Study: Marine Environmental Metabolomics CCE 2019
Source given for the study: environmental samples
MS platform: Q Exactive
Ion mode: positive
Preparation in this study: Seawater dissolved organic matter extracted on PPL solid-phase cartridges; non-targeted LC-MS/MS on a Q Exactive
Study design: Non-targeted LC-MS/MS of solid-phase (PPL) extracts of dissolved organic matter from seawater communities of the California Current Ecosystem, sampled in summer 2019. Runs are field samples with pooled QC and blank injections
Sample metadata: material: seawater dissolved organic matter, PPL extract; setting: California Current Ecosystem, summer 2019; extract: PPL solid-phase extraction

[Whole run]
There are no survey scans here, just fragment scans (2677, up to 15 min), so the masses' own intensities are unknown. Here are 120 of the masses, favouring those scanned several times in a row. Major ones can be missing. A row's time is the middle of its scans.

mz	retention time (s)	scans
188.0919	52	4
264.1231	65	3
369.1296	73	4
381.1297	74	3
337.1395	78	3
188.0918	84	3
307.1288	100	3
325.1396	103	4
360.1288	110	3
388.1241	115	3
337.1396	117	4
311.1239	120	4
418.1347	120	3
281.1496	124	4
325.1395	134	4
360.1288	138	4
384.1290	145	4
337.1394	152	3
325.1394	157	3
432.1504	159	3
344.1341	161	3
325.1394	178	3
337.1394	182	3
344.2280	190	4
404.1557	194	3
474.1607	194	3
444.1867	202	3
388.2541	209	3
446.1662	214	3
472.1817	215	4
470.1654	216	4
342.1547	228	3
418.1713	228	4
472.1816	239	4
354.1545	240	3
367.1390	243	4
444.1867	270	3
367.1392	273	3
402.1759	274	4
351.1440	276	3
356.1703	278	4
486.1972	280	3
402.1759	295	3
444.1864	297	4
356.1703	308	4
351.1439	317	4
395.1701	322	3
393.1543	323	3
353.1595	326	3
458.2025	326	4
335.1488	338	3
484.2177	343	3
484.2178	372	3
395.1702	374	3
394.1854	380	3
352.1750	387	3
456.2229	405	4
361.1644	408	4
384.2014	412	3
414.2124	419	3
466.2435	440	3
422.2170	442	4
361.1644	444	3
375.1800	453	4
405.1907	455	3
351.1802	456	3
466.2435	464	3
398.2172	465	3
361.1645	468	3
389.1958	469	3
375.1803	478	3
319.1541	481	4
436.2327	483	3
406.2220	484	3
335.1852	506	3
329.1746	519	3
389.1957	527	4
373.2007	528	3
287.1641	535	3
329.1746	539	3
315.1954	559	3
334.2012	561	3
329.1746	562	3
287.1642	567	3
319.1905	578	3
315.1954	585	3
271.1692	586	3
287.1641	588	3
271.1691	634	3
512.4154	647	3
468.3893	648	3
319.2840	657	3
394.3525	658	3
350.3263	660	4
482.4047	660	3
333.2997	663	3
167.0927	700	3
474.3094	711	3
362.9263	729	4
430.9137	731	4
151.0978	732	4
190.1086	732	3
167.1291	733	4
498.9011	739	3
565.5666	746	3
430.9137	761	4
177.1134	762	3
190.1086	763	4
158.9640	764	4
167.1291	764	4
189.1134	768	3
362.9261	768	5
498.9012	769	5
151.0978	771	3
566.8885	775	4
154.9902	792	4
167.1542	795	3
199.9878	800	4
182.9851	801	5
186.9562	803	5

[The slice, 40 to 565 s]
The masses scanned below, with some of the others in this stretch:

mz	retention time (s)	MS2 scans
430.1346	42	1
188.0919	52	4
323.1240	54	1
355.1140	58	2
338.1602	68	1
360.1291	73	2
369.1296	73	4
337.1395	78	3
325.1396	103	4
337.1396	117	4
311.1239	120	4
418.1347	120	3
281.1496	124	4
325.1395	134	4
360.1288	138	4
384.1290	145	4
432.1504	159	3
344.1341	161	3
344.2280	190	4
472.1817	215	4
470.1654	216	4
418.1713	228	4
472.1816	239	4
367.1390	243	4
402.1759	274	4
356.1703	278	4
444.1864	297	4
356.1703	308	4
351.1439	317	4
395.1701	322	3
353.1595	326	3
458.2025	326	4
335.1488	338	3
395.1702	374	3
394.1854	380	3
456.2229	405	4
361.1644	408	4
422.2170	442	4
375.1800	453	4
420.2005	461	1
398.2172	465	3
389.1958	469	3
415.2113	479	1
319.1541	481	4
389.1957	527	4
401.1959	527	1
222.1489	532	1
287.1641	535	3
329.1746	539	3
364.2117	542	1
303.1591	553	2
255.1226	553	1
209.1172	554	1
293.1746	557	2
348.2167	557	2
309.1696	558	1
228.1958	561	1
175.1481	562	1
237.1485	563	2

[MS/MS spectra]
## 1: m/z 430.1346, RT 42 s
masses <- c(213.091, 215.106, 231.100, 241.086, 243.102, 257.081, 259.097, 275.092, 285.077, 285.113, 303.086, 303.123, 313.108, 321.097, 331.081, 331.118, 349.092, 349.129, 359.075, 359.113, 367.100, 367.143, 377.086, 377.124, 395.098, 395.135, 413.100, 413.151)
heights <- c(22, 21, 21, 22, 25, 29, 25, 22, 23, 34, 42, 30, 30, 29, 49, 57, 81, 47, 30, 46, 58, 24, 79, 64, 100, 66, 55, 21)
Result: Ion C18H24NO11+, likely [M+NH4]+ of C18H20O11; structure open.

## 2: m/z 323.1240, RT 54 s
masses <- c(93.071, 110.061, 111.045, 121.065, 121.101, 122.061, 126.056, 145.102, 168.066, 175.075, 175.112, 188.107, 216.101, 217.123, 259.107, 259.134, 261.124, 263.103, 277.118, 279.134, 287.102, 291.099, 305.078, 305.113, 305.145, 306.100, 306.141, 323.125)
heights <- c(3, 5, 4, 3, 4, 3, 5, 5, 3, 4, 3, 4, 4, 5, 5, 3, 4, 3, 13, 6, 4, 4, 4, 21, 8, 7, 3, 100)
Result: Best ion formula, uncertain: C15H19N2O6+. A better scan would help confirm this. Confidence 0.84.
Annotated peaks:
323.125: precursor
305.113: C15H17N2O5+ loss of H2O
291.099: C14H15N2O5+ loss of CH4O
279.134: C14H19N2O4+ loss of CO2
277.118: C14H17N2O4+ loss of CH2O2
263.103: C13H15N2O4+ loss of C2H4O2
261.124: C14H17N2O3+ loss of CH2O3
217.123: C14H17O2+ loss of CH2N2O4
188.107: C12H14NO+ loss of C3H5NO5
175.112: C12H15O+ loss of C3H4N2O5
175.075: C11H11O2+ loss of C4H8N2O4
168.066: C8H10NO3+ loss of C7H9NO3
145.102: C11H13+ loss of C4H6N2O6
126.056: C6H8NO2+ loss of C9H11NO4
122.061: C7H8NO+
121.101: C9H13+
121.065: C8H9O+
111.045: C6H7O2+
110.061: C6H8NO+
93.071: C7H9+

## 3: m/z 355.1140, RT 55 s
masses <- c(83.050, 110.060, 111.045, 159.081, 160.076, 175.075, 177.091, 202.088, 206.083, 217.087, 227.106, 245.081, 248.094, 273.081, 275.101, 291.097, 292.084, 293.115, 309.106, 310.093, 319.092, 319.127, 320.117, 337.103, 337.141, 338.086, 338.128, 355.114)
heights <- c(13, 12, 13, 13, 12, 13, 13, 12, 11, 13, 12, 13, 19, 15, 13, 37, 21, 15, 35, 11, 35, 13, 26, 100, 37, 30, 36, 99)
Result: Best ion formula, uncertain: C15H19N2O8+.

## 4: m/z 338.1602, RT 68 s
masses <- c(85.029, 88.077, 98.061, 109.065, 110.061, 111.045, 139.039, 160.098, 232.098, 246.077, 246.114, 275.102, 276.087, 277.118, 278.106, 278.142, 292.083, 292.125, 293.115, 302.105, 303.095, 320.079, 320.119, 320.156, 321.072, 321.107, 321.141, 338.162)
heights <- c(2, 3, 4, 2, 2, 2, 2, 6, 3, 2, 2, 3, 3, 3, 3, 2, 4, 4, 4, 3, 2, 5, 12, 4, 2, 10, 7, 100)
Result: Low-mass fragments fit 160.098 C7H14NO3+, 139.039 C7H7O3+, 111.045 C6H7O2+, 110.061 C6H8NO+, 109.065 C7H9O+, 98.061 C5H8NO+, 85.029 C4H5O2+. No confident formula. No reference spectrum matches.

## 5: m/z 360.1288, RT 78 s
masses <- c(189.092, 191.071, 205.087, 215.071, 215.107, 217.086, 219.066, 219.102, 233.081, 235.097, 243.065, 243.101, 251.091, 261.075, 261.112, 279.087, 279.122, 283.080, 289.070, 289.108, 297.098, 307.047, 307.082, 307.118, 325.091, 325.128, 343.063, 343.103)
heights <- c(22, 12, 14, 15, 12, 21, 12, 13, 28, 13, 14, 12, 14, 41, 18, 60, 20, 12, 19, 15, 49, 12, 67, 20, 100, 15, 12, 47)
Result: Ion C15H22NO9+, likely [M+NH4]+ of C15H18O9; structure open. Confidence 0.95.
Annotated peaks:
343.103: C15H19O9+ loss of NH3
307.082: C15H15O7+ loss of 2 H2O + NH3
297.098: C14H17O7+ loss of CH5NO2
279.087: C14H15O6+
235.097: C13H15O4+ loss of C2H7NO5
233.081: C13H13O4+
219.102: C13H15O3+ loss of C2H7NO6
219.066: C12H11O4+
217.086: C13H13O3+
215.107: C14H15O2+
215.071: C13H11O3+
205.087: C12H13O3+ loss of C3H9NO6
191.071: C11H11O3+ loss of C4H11NO6
189.092: C12H13O2+ loss of C3H9NO7

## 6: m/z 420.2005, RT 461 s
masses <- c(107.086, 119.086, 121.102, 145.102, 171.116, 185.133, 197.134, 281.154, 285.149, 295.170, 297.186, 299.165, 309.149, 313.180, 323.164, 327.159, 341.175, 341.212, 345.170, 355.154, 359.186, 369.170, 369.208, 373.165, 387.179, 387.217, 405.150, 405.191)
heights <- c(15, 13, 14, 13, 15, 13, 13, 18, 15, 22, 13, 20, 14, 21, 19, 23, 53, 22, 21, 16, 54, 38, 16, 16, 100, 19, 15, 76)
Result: Likely metal adduct ion. Confidence 0.58.

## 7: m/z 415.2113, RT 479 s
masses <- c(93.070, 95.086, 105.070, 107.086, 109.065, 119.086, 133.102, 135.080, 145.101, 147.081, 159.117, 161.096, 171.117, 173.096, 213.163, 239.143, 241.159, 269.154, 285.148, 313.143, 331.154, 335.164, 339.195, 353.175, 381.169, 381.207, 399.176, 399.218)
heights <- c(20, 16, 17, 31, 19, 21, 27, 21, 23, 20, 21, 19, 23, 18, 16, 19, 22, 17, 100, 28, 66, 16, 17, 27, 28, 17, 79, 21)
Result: Ion C24H31O6+, likely [M+H]+ of C24H30O6; structure open. Confidence 0.71.
Annotated peaks:
353.175: C22H25O4+ loss of C2H6O2
269.154: C18H21O2+ loss of C6H10O4
241.159: C17H21O+ loss of C7H10O5
239.143: C17H19O+ loss of C7H12O5
171.117: C13H15+
161.096: C11H13O+
159.117: C12H15+
147.081: C10H11O+
145.101: C11H13+
135.080: C9H11O+
133.102: C10H13+
119.086: C9H11+
109.065: C7H9O+
107.086: C8H11+
105.070: C8H9+
95.086: C7H11+
93.070: C7H9+

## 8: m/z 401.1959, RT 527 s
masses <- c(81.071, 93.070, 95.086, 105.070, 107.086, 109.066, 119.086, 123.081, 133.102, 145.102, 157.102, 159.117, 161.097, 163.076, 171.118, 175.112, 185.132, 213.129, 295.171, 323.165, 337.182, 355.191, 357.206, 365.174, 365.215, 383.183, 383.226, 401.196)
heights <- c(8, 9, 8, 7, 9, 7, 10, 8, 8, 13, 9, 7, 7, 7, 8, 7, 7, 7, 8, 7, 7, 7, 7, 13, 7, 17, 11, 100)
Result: Ion C23H29O6+, likely [M+H]+ of C23H28O6; structure open. Confidence 0.83.
Candidates for C23H28O6 [M+H]+, with the chance of each:
CC12CCC(=O)C=C1CC(C(=O)O)C1C3CCC4(CCC(=O)O4)C3(C)CC3OC312, p=0.43
CC12CC3OC34C(C3CC5(CC(=O)CCC54C)OC3=O)C1CCC21CCC(=O)O1, p=0.09
CC12CCC(=O)C=C1C(O)C1C(=O)OC23CCC2(C)C(CCC24CCC(=O)O4)C13, p=0.05
CC12CCC(=O)C=C1CC(C(=O)O)C1C2C(=O)CC2(C)C1CCC21CCC(=O)O1, p=0.04
something else, p=0.39
Annotated peaks:
401.196: precursor
355.191: C22H27O4+ loss of CH2O2
337.182: C22H25O3+ loss of CH2O2 + H2O
323.165: C21H23O3+ loss of C2H6O3
295.171: C20H23O2+ loss of C3H6O4
213.129: C15H17O+ loss of C8H12O5
185.132: C14H17+
175.112: C12H15O+
171.118: C13H15+
163.076: C10H11O2+
161.097: C11H13O+
159.117: C12H15+
145.102: C11H13+
133.102: C10H13+
123.081: C8H11O+
119.086: C9H11+
109.066: C7H9O+
107.086: C8H11+
105.070: C8H9+
95.086: C7H11+
93.070: C7H9+
81.071: C6H9+

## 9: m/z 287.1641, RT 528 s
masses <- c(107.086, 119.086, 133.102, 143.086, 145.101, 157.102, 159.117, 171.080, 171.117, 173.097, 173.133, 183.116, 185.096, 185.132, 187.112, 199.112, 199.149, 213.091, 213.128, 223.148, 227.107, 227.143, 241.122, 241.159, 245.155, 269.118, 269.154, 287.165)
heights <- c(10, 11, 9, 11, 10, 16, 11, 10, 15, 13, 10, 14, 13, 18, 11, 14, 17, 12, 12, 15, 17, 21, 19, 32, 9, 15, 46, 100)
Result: Composition C18H23O3+; not identified further. Confidence 1.00.
Annotated peaks:
287.165: precursor
269.154: C18H21O2+ loss of H2O
245.155: C16H21O2+ loss of C2H2O
241.159: C17H21O+ loss of CH2O2
227.143: C16H19O+ loss of C2H4O2
227.107: C15H15O2+ loss of C3H8O
223.148: C17H19+ loss of CH2O2 + H2O
213.128: C15H17O+ loss of C3H6O2
213.091: C14H13O2+ loss of C4H10O
199.149: C15H19+ loss of C3H4O3
199.112: C14H15O+ loss of C4H8O2
187.112: C13H15O+ loss of C5H8O2
185.132: C14H17+ loss of C4H6O3
185.096: C13H13O+ loss of C5H10O2
173.133: C13H17+ loss of C5H6O3
171.117: C13H15+ loss of C5H8O3
171.080: C12H11O+ loss of C6H12O2
159.117: C12H15+ loss of C6H8O3
145.101: C11H13+ loss of C7H10O3
143.086: C11H11+ loss of C7H12O3
133.102: C10H13+ loss of C8H10O3
119.086: C9H11+ loss of C9H12O3
107.086: C8H11+ loss of C10H12O3

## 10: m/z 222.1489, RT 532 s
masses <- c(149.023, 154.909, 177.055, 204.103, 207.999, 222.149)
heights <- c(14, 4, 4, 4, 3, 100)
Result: Best ion formula, uncertain: C13H20NO2+.

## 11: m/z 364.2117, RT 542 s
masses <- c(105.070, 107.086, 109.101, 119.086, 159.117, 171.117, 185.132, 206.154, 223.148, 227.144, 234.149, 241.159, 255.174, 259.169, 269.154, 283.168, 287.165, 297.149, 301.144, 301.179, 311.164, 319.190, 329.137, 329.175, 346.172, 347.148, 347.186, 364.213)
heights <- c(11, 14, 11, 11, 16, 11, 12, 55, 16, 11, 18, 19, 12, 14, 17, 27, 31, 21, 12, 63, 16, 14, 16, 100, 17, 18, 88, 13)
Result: Composition C20H30NO5+; not identified further. Confidence 1.00.
Annotated peaks:
364.213: precursor
347.186: C20H27O5+ loss of NH3
301.144: C18H21O4+
297.149: C19H21O3+
287.165: C18H23O3+ loss of C2H7NO2
269.154: C18H21O2+
241.159: C17H21O+ loss of C3H9NO4
234.149: C14H20NO2+ loss of C6H10O3
227.144: C16H19O+ loss of C4H11NO4
223.148: C17H19+
206.154: C13H20NO+ loss of C7H10O4
185.132: C14H17+ loss of C6H13NO5
171.117: C13H15+ loss of C7H15NO5
159.117: C12H15+
119.086: C9H11+
109.101: C8H13+
107.086: C8H11+
105.070: C8H9+

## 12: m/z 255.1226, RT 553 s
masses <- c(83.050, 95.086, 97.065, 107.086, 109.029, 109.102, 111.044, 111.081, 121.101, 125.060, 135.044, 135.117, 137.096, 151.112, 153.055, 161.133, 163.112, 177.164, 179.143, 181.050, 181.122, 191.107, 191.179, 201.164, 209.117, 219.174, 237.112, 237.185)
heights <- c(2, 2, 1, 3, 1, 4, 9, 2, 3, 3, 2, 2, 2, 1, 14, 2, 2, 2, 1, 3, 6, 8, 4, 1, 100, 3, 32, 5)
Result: Composition C13H19O5+; not identified further. Confidence 1.00.
Annotated peaks:
237.112: C13H17O4+ loss of H2O
209.117: C12H17O3+ loss of CH2O2
191.107: C12H15O2+ loss of CH2O2 + H2O
181.122: C11H17O2+ loss of C2H2O3
153.055: C8H9O3+ loss of C5H10O2
111.044: C6H7O2+ loss of C7H12O3

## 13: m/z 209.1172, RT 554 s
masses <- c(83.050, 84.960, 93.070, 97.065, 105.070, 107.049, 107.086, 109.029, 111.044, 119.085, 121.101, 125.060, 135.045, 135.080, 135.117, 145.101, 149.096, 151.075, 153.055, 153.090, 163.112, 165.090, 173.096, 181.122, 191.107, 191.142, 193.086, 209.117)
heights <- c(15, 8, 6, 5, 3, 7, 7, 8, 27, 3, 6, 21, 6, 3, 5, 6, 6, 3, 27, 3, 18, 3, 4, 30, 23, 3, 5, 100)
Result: Composition C12H17O3+; not identified further. Confidence 1.00.
Annotated peaks:
209.117: precursor
193.086: C11H13O3+ loss of CH4
191.107: C12H15O2+ loss of H2O
181.122: C11H17O2+ loss of CO
163.112: C11H15O+ loss of CH2O2
153.055: C8H9O3+ loss of C4H8
149.096: C10H13O+ loss of C2H4O2
145.101: C11H13+ loss of CH2O2 + H2O
135.117: C10H15+ loss of C2H2O3
135.080: C9H11O+ loss of C3H6O2
135.045: C8H7O2+ loss of C4H10O
125.060: C7H9O2+ loss of C5H8O
121.101: C9H13+ loss of C3H4O3
119.085: C9H11+ loss of C3H6O3
111.044: C6H7O2+ loss of C6H10O
109.029: C6H5O2+ loss of C6H12O
107.086: C8H11+ loss of C4H6O3
107.049: C7H7O+ loss of C5H10O2
105.070: C8H9+ loss of C4H8O3
97.065: C6H9O+ loss of C6H8O2
93.070: C7H9+ loss of C5H8O3
83.050: C5H7O+ loss of C7H10O2

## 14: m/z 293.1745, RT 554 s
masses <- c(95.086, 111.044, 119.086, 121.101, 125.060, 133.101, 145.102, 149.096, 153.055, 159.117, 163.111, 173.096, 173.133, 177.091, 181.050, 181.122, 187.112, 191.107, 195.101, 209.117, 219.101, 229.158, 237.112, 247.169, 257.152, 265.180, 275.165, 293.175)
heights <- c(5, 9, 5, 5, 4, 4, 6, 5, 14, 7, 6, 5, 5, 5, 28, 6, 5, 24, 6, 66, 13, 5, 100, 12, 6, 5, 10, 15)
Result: Composition C17H25O4+; not identified further. Confidence 0.99.
Annotated peaks:
293.175: precursor
275.165: C17H23O3+ loss of H2O
265.180: C16H25O3+ loss of CO
247.169: C16H23O2+ loss of CH2O2
237.112: C13H17O4+ loss of C4H8
229.158: C16H21O+ loss of CH2O2 + H2O
219.101: C13H15O3+ loss of C4H10O
209.117: C12H17O3+ loss of C5H8O
191.107: C12H15O2+ loss of C5H10O2
187.112: C13H15O+ loss of C4H10O3
181.122: C11H17O2+ loss of C6H8O2
181.050: C9H9O4+ loss of C8H16
177.091: C11H13O2+ loss of C6H12O2
173.133: C13H17+ loss of C4H8O4
159.117: C12H15+ loss of C5H10O4
153.055: C8H9O3+ loss of C9H16O
149.096: C10H13O+ loss of C7H12O3
145.102: C11H13+ loss of C6H12O4
133.101: C10H13+ loss of C7H12O4
125.060: C7H9O2+ loss of C10H16O2
121.101: C9H13+ loss of C8H12O4
119.086: C9H11+ loss of C8H14O4
111.044: C6H7O2+ loss of C11H18O2
95.086: C7H11+ loss of C10H14O4

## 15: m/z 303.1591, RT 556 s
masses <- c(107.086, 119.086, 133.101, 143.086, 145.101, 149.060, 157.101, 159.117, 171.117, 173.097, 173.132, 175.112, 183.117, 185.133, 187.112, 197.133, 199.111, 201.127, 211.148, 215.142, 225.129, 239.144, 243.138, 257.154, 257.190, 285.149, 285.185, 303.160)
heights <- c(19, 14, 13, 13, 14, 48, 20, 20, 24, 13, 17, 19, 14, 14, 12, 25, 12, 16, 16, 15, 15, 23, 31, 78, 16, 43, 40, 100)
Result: Composition C18H23O4+; not identified further. Confidence 1.00.
Annotated peaks:
303.160: precursor
285.149: C18H21O3+ loss of H2O
257.154: C17H21O2+ loss of CH2O2
239.144: C17H19O+ loss of CH2O2 + H2O
225.129: C16H17O+ loss of C2H6O3
211.148: C16H19+ loss of C2H4O4
201.127: C14H17O+ loss of C4H6O3
197.133: C15H17+ loss of C3H6O4
187.112: C13H15O+ loss of C5H8O3
185.133: C14H17+ loss of C4H6O4
183.117: C14H15+ loss of C4H8O4
175.112: C12H15O+ loss of C6H8O3
173.132: C13H17+ loss of C5H6O4
171.117: C13H15+ loss of C5H8O4
159.117: C12H15+ loss of C6H8O4
149.060: C9H9O2+ loss of C9H14O2
145.101: C11H13+ loss of C7H10O4
143.086: C11H11+ loss of C7H12O4
133.101: C10H13+ loss of C8H10O4
119.086: C9H11+ loss of C9H12O4
107.086: C8H11+ loss of C10H12O4

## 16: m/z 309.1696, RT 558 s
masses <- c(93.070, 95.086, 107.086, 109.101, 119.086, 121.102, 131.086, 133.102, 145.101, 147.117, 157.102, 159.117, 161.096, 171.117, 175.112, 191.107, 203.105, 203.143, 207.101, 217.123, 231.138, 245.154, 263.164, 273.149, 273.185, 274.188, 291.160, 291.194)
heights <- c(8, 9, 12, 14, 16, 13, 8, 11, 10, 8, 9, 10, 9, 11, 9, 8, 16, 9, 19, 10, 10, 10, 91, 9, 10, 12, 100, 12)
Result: Ion C17H25O5+, likely [M+H]+ of C17H24O5; structure open. Confidence 0.85.
Annotated peaks:
291.160: C17H23O4+ loss of H2O
273.149: C17H21O3+ loss of 2 H2O
263.164: C16H23O3+ loss of CH2O2
245.154: C16H21O2+ loss of CH2O2 + H2O
231.138: C15H19O2+ loss of C2H6O3
217.123: C14H17O2+ loss of C3H8O3
207.101: C12H15O3+ loss of C5H10O2
203.143: C14H19O+ loss of C3H6O4
191.107: C12H15O2+ loss of C5H10O3
175.112: C12H15O+ loss of C5H10O4
171.117: C13H15+ loss of C4H10O5
161.096: C11H13O+ loss of C6H12O4
159.117: C12H15+ loss of C5H10O5
147.117: C11H15+ loss of C6H10O5
145.101: C11H13+ loss of C6H12O5
133.102: C10H13+ loss of C7H12O5
131.086: C10H11+ loss of C7H14O5
121.102: C9H13+ loss of C8H12O5
119.086: C9H11+ loss of C8H14O5
109.101: C8H13+
107.086: C8H11+
95.086: C7H11+
93.070: C7H9+

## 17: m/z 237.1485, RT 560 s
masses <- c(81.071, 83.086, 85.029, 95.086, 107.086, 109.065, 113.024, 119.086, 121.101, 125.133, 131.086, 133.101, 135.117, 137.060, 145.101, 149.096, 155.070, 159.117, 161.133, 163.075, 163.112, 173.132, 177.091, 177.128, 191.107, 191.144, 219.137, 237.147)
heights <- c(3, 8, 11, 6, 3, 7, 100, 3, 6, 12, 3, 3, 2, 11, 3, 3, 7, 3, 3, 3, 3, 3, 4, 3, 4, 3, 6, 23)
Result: Composition C14H21O3+; not identified further. Confidence 1.00.
Annotated peaks:
237.147: precursor
155.070: C8H11O3+ loss of C6H10
137.060: C8H9O2+ loss of C6H12O
125.133: C9H17+ loss of C5H4O3
121.101: C9H13+ loss of C5H8O3
113.024: C5H5O3+ loss of C9H16
109.065: C7H9O+ loss of C7H12O2
95.086: C7H11+ loss of C7H10O3
85.029: C4H5O2+ loss of C10H16O
83.086: C6H11+ loss of C8H10O3

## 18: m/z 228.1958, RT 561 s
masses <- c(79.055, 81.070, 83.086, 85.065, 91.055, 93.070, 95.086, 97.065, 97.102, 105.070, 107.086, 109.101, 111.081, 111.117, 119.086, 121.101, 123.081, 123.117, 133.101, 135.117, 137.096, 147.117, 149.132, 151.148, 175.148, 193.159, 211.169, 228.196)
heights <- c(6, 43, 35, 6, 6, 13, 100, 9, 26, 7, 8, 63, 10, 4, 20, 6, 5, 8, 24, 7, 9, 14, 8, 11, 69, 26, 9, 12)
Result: Composition C13H26NO2+; not identified further. Confidence 1.00. Class: Fatty Acyls.
Annotated peaks:
228.196: precursor
211.169: C13H23O2+ loss of NH3
193.159: C13H21O+ loss of H2O + NH3
175.148: C13H19+ loss of 2 H2O + NH3
151.148: C11H19+ loss of C2H7NO2
149.132: C11H17+
147.117: C11H15+
135.117: C10H15+
133.101: C10H13+
123.117: C9H15+ loss of C4H11NO2
123.081: C8H11O+
121.101: C9H13+
119.086: C9H11+
111.117: C8H15+ loss of C5H11NO2
111.081: C7H11O+ loss of C6H15NO
109.101: C8H13+ loss of C5H13NO2
107.086: C8H11+
105.070: C8H9+
97.102: C7H13+ loss of C6H13NO2
97.065: C6H9O+ loss of C7H17NO
95.086: C7H11+ loss of C6H15NO2
93.070: C7H9+
91.055: C7H7+
85.065: C5H9O+ loss of C8H17NO
83.086: C6H11+ loss of C7H15NO2
81.070: C6H9+ loss of C7H17NO2
79.055: C6H7+

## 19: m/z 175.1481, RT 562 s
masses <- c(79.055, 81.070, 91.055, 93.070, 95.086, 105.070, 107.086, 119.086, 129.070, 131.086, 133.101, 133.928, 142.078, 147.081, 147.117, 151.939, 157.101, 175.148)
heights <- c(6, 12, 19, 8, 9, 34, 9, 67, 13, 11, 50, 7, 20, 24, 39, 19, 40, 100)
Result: Composition C13H19+; not identified further. May be an in-source fragment. Confidence 0.99.
Annotated peaks:
175.148: precursor
147.117: C11H15+ loss of C2H4
133.101: C10H13+ loss of C3H6
131.086: C10H11+ loss of C3H8
119.086: C9H11+ loss of C4H8
107.086: C8H11+ loss of C5H8
105.070: C8H9+ loss of C5H10
95.086: C7H11+ loss of C6H8
93.070: C7H9+ loss of C6H10
91.055: C7H7+ loss of C6H12
81.070: C6H9+ loss of C7H10
79.055: C6H7+ loss of C7H12

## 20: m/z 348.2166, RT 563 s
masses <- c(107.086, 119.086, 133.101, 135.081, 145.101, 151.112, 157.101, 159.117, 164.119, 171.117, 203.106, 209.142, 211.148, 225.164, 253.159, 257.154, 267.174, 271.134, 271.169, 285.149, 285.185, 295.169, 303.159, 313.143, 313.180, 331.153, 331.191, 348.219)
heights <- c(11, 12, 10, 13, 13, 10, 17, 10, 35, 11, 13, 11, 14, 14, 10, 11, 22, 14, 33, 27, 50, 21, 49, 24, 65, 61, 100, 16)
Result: Ion C20H30NO4+, likely [M+NH4]+ of C20H26O4; structure open. Confidence 0.97.
Annotated peaks:
348.219: precursor
331.191: C20H27O4+ loss of NH3
313.180: C20H25O3+ loss of H2O + NH3
303.159: C18H23O4+ loss of C2H7N
295.169: C20H23O2+ loss of 2 H2O + NH3
285.185: C19H25O2+ loss of CH5NO2
285.149: C18H21O3+
271.169: C18H23O2+ loss of C2H7NO2
271.134: C17H19O3+
267.174: C19H23O+
257.154: C17H21O2+ loss of C3H9NO2
253.159: C18H21O+
225.164: C17H21+ loss of C3H9NO4
211.148: C16H19+ loss of C4H11NO4
209.142: C12H19NO2+•
171.117: C13H15+ loss of C7H15NO4
164.119: C11H16O+•
159.117: C12H15+ loss of C8H15NO4
151.112: C10H15O+ loss of C10H15NO3
145.101: C11H13+
135.081: C9H11O+
133.101: C10H13+
119.086: C9H11+
107.086: C8H11+

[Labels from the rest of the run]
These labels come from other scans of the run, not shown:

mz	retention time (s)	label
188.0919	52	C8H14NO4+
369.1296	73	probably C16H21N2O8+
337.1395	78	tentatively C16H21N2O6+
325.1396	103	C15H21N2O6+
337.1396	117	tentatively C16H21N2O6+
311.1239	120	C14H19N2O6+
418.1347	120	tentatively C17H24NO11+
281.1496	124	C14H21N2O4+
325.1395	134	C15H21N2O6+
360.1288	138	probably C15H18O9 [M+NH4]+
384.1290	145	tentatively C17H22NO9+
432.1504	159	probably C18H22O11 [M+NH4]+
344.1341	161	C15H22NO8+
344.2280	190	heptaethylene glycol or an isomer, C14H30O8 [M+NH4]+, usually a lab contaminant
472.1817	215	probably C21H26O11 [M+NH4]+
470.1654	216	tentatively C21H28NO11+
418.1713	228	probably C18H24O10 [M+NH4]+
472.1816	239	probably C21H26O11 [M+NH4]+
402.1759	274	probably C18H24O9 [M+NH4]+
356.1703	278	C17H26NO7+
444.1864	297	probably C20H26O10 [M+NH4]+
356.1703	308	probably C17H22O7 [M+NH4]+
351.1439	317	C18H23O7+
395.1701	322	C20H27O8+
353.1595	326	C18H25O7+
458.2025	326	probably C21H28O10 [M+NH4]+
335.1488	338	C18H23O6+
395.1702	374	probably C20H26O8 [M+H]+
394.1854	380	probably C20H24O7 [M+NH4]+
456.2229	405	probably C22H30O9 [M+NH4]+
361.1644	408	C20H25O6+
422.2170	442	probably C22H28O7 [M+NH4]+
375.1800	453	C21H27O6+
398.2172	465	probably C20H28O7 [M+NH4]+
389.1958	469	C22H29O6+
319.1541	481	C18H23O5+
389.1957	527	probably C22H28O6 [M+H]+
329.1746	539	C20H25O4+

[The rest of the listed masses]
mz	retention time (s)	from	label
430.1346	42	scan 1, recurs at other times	probably C18H20O11 [M+NH4]+ (perhaps background, or a peak's tail)
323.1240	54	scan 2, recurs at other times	tentatively C15H19N2O6+ (perhaps background, or a peak's tail)
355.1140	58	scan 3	tentatively C15H19N2O8+
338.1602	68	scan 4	no label
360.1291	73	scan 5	probably C15H18O9 [M+NH4]+
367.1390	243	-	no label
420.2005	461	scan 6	probably a metal adduct ion
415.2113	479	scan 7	probably C24H30O6 [M+H]+
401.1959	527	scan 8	probably C23H28O6 [M+H]+
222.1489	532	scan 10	tentatively C13H20NO2+
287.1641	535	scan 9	C18H23O3+
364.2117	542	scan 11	C20H30NO5+
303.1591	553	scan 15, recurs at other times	C18H23O4+ (perhaps background, or a peak's tail)
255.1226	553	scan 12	C13H19O5+
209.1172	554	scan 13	C12H17O3+
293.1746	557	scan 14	C17H25O4+
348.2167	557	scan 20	probably C20H26O4 [M+NH4]+
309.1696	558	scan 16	probably C17H24O5 [M+H]+
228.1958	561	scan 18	C13H26NO2+
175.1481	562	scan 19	C13H19+
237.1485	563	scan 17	C14H21O3+